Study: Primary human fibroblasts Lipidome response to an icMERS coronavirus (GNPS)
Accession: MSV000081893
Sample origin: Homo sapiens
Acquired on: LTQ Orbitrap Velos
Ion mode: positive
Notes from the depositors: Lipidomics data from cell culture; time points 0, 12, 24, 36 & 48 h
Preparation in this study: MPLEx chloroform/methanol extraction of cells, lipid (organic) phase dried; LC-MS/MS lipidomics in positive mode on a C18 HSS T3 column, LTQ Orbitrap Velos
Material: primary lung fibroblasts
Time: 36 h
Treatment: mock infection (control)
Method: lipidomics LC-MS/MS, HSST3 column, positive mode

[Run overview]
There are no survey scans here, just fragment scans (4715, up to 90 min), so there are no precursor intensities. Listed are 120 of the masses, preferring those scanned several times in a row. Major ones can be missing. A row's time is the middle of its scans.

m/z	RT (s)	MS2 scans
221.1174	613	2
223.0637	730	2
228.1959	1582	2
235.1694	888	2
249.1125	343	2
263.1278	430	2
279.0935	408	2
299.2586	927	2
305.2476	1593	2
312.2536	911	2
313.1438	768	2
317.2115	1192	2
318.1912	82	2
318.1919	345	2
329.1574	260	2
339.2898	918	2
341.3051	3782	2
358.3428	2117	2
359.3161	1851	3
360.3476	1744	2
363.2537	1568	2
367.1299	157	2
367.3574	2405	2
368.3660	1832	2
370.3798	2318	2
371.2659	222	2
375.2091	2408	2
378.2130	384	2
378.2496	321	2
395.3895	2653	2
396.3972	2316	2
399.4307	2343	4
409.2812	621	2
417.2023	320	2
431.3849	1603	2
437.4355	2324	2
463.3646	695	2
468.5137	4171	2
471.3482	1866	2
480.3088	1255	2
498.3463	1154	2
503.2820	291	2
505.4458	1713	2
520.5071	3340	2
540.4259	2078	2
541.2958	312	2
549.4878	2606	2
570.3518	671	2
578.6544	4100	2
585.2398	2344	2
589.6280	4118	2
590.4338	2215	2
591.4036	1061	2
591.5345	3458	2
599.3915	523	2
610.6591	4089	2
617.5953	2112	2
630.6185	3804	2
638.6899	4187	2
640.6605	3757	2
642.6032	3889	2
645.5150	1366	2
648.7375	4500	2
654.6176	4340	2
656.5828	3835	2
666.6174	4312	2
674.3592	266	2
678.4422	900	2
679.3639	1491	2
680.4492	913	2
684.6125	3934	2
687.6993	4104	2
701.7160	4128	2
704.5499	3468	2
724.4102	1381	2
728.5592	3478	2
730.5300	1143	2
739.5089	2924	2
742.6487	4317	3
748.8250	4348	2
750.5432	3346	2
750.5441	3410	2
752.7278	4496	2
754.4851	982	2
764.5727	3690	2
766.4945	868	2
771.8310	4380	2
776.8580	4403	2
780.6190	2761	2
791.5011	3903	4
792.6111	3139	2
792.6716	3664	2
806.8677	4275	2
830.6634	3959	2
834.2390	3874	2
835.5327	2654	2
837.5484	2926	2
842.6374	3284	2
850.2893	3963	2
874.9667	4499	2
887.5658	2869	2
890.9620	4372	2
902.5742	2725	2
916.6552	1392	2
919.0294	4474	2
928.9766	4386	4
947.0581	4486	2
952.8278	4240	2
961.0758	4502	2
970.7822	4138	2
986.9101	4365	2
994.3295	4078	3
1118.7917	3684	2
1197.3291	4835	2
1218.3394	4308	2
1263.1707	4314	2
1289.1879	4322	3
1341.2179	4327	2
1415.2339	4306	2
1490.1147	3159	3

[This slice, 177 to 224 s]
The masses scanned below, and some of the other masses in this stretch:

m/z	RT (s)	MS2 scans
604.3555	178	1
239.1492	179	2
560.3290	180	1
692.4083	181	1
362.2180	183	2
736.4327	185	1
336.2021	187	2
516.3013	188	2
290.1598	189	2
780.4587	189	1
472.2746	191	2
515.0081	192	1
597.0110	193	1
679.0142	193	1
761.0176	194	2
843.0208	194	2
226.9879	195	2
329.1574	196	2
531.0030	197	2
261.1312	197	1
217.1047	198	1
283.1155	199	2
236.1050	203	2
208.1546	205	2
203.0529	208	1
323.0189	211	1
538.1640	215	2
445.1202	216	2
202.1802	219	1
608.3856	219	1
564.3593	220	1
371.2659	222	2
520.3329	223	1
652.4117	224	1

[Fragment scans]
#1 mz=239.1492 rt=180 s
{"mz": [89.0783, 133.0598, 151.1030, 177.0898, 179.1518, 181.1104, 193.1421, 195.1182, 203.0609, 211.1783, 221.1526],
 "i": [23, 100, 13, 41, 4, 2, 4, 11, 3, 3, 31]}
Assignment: Ion formula C10H23O6+; adduct and structure open. This scan alone may not settle the call. Some main peaks are unassigned, so the spectrum may be mixed.

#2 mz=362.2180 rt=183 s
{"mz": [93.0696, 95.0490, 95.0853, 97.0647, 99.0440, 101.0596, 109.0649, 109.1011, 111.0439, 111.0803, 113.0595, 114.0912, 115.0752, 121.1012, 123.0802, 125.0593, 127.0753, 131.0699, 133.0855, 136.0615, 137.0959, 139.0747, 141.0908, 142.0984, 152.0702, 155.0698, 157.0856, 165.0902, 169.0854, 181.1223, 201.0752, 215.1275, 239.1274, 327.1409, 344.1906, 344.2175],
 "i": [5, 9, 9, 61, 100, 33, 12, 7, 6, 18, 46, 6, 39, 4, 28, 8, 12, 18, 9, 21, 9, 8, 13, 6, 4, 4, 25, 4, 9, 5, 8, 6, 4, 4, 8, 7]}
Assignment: Ion C17H32NO7+, likely [M+NH4]+ of C17H28O7; structure open. Confidence 0.77.
Assigned peaks:
215.1275 C11H19O4+ (C6H13NO3 lost)
201.0752 C9H13O5+ (C8H19NO2 lost)
181.1223 C11H17O2+ (C6H15NO5 lost)
169.0854 C9H13O3+ (C8H19NO4 lost)
157.0856 C8H13O3+
155.0698 C8H11O3+
141.0908 C8H13O2+
139.0747 C8H11O2+
137.0959 C9H13O+
133.0855 C6H13O3+
131.0699 C6H11O3+
127.0753 C7H11O2+
125.0593 C7H9O2+
123.0802 C8H11O+
121.1012 C9H13+
115.0752 C6H11O2+
113.0595 C6H9O2+
111.0803 C7H11O+
111.0439 C6H7O2+
109.1011 C8H13+
109.0649 C7H9O+
101.0596 C5H9O2+
99.0440 C5H7O2+
97.0647 C6H9O+
95.0853 C7H11+
95.0490 C6H7O+
93.0696 C7H9+

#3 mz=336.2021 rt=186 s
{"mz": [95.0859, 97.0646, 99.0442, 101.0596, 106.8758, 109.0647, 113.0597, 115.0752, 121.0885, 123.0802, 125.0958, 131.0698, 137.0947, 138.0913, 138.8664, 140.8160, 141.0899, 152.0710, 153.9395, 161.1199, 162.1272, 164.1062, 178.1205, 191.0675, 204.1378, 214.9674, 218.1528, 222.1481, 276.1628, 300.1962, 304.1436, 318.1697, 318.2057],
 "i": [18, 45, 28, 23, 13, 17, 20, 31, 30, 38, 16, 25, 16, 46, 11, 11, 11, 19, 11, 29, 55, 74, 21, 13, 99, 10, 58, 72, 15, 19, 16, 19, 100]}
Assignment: Ion formula probably C15H30NO7+. Another ion of the same compound would help confirm this. Confidence 0.83.
Assigned peaks:
222.1481 C13H20NO2+
218.1528 C14H20NO+
204.1378 C13H18NO+
164.1062 C10H14NO+
162.1272 C11H16N+
161.1199 C11H15N+•
152.0710 C8H10NO2+
138.0913 C8H12NO+
131.0698 C6H11O3+
125.0958 C8H13O+
123.0802 C8H11O+
121.0885 C8H11N+•
115.0752 C6H11O2+
113.0597 C6H9O2+
109.0647 C7H9O+
101.0596 C5H9O2+
99.0442 C5H7O2+
97.0646 C6H9O+
95.0859 C7H11+

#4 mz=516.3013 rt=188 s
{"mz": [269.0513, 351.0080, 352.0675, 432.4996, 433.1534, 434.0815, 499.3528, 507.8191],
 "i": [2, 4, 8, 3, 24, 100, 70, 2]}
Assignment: Ion formula probably C22H46NO12+. This scan alone may not settle the call. Some main peaks are unassigned, so the spectrum may be mixed.

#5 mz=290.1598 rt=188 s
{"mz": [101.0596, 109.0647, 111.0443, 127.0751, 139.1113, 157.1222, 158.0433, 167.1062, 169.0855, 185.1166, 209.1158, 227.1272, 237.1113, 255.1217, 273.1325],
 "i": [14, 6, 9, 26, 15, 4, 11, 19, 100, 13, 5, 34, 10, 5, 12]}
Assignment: Ion formula C13H24NO6+; adduct and structure open. Confidence 0.99.
Assigned peaks:
273.1325 C13H21O6+ (NH3 lost)
255.1217 C13H19O5+ (H2O + NH3 lost)
237.1113 C13H17O4+ (2 H2O + NH3 lost)
227.1272 C12H19O4+ (CH5NO2 lost)
185.1166 C10H17O3+ (C3H7NO3 lost)
169.0855 C9H13O3+ (C4H11NO3 lost)
167.1062 C10H15O2+ (C3H9NO4 lost)
157.1222 C9H17O2+ (C4H7NO4 lost)
139.1113 C9H15O+ (C4H9NO5 lost)
127.0751 C7H11O2+ (C6H13NO4 lost)
111.0443 C6H7O2+ (C7H17NO4 lost)
109.0647 C7H9O+ (C6H15NO5 lost)
101.0596 C5H9O2+ (C8H15NO4 lost)

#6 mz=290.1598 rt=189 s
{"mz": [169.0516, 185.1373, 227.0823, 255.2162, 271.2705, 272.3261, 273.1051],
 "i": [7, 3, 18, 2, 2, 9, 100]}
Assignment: Ion formula C13H24NO6+; adduct and structure open. This scan alone may not settle the call. Some main peaks are unassigned, so the spectrum may be mixed.

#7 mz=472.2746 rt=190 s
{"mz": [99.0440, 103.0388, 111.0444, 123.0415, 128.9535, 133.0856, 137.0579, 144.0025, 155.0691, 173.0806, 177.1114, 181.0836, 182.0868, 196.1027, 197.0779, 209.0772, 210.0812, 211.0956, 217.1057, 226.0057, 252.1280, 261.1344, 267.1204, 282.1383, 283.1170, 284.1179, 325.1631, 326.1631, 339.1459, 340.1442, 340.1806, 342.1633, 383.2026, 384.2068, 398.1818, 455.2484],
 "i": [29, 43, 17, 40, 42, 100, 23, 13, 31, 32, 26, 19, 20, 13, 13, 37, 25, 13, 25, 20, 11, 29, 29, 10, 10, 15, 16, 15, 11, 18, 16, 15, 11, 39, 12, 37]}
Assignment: Ion formula probably C20H42NO11+. This scan alone may not settle the call.

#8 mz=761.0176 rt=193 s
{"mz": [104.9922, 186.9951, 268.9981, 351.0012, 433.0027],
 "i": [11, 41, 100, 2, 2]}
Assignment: Likely salt cluster ion: C18H27O18Na10+. Confidence 0.85.

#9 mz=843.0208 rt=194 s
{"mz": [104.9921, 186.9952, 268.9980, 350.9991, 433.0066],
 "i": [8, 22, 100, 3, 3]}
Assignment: Likely salt cluster ion: C20H30O20Na11+. Confidence 0.66.

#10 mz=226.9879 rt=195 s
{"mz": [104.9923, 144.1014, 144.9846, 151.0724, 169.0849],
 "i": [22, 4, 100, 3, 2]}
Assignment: Likely salt cluster ion: C4H7O5Na4+. Confidence 0.97.

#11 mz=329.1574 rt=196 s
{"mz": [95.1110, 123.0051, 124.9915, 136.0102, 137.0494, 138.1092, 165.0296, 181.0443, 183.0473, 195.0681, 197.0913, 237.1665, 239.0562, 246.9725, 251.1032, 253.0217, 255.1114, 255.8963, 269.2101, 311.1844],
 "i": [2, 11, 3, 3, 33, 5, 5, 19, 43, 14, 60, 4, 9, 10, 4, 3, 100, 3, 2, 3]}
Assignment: Ion formula probably C14H26NaO7+. This scan alone may not settle the call. Some main peaks are unassigned, so the spectrum may be mixed.

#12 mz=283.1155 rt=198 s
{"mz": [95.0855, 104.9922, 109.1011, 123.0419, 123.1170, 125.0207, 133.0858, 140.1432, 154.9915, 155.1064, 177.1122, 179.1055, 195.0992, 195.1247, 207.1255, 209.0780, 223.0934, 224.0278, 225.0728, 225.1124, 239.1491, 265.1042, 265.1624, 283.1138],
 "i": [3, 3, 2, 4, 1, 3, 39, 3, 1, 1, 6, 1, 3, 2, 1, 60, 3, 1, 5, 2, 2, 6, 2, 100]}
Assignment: Ion C12H20NaO6+, likely [M+Na]+ of C12H20O6; structure open. Confidence 0.79.
Chance of each structure for C12H20O6 [M+Na]+:
1,2,3-tripropanoylglycerol, CCC(=O)OCC(COC(=O)CC)OC(=O)CC 4%
CC1(C)OCC(C2OC3OC(C)(C)OC3C2O)O1 4%
CC1(C)OCC(C2OC(O)C3OC(C)(C)OC32)O1 3%
something else 89%
Assigned peaks:
283.1138 C12H20NaO6+ (precursor)
265.1042 C12H18NaO5+ (H2O lost)
225.0728 C9H14NaO5+ (C3H6O lost)
223.0934 C10H16NaO4+ (C2H4O2 lost)
209.0780 C9H14NaO4+ (C3H6O2 lost)
195.0992 C9H16NaO3+ (C3H4O3 lost)
177.1122 C8H17O4+ (C4H3NaO2 lost)
133.0858 C6H13O3+ (C6H7NaO3 lost)
125.0207 C4H6NaO3+ (C8H14O3 lost)
123.0419 C5H8NaO2+ (C7H12O4 lost)
95.0855 C7H11+ (C5H9NaO6 lost)

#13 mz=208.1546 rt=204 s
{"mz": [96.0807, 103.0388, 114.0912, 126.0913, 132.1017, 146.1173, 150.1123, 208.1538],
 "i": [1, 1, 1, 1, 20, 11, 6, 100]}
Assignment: Ion formula C9H22NO4+; adduct and structure open. Confidence 1.00.
Chance of each structure for C9H22NO4 [M]+:
tris(2-hydroxyethyl)-(2-hydroxypropyl)azanium, CC(O)C[N+](CCO)(CCO)CCO 19%
tris(2-hydroxyethyl)-(3-hydroxypropyl)azanium, OCCC[N+](CCO)(CCO)CCO 9%
something else 72%
Assigned peaks:
208.1538 C9H22NO4+ (precursor)
150.1123 C6H16NO3+ (C3H6O lost)
146.1173 C7H16NO2+ (C2H6O2 lost)
132.1017 C6H14NO2+ (C3H8O2 lost)
126.0913 C7H12NO+
114.0912 C6H12NO+
103.0388 C4H7O3+

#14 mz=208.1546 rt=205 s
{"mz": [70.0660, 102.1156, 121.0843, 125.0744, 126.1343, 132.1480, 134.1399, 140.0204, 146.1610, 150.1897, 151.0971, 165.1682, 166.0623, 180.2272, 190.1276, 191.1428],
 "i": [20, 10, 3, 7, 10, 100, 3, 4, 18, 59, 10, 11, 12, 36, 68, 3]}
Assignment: Ion formula C9H22NO4+; adduct and structure open. This scan alone may not settle the call. Some main peaks are unassigned, so the spectrum may be mixed.

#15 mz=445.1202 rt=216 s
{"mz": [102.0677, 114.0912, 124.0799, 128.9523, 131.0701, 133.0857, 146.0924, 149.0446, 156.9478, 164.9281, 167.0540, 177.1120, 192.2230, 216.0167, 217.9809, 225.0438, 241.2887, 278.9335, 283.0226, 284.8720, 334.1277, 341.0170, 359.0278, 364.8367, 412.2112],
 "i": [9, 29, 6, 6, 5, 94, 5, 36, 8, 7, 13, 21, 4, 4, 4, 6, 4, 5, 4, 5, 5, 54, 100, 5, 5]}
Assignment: Likely siloxane background ion. Confidence 0.95.

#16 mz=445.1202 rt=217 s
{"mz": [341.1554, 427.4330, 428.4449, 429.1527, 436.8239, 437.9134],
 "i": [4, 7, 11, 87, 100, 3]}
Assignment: Likely siloxane background ion. This scan alone may not settle the call. Confidence 0.93.

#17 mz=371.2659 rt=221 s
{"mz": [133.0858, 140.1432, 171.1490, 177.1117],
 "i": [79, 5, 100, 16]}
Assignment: By mass alone: 140.1432 C9H18N+. Ranked ion formulas (unconfirmed): C18H35N4O4+, score 0.17.

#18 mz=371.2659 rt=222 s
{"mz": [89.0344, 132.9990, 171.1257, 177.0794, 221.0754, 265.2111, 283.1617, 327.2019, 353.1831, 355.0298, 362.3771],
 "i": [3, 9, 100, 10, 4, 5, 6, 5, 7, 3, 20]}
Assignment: Ranked ion formulas (unconfirmed): C18H35N4O4+, score 0.17.

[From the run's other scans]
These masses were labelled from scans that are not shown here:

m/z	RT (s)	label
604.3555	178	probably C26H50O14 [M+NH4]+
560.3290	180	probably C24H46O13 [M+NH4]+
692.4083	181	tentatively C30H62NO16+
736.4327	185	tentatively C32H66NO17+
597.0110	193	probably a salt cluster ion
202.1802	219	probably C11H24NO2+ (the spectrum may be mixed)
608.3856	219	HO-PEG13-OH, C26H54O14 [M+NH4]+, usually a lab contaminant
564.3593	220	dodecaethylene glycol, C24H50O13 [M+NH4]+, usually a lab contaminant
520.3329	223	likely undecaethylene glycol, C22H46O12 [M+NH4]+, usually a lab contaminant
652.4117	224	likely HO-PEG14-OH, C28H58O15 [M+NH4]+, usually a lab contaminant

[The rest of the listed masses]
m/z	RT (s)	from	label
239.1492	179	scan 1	probably C10H23O6+ (the spectrum may be mixed)
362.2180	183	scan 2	probably C17H28O7 [M+NH4]+
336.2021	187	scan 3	tentatively C15H30NO7+
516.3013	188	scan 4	tentatively C22H46NO12+ (the spectrum may be mixed)
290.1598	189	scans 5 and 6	C13H24NO6+
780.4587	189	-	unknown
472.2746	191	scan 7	tentatively C20H42NO11+
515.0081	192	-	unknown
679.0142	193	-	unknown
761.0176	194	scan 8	probably a salt cluster ion
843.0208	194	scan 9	probably a salt cluster ion
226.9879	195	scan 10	probably a salt cluster ion
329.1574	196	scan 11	tentatively C14H26NaO7+ (the spectrum may be mixed)
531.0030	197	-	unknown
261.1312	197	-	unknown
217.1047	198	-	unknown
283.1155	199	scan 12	probably C12H20O6 [M+Na]+
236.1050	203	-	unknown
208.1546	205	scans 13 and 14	C9H22NO4+
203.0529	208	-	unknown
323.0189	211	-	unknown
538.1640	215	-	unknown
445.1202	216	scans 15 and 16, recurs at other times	probably a siloxane background ion (perhaps background, or a peak's tail)
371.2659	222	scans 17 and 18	unknown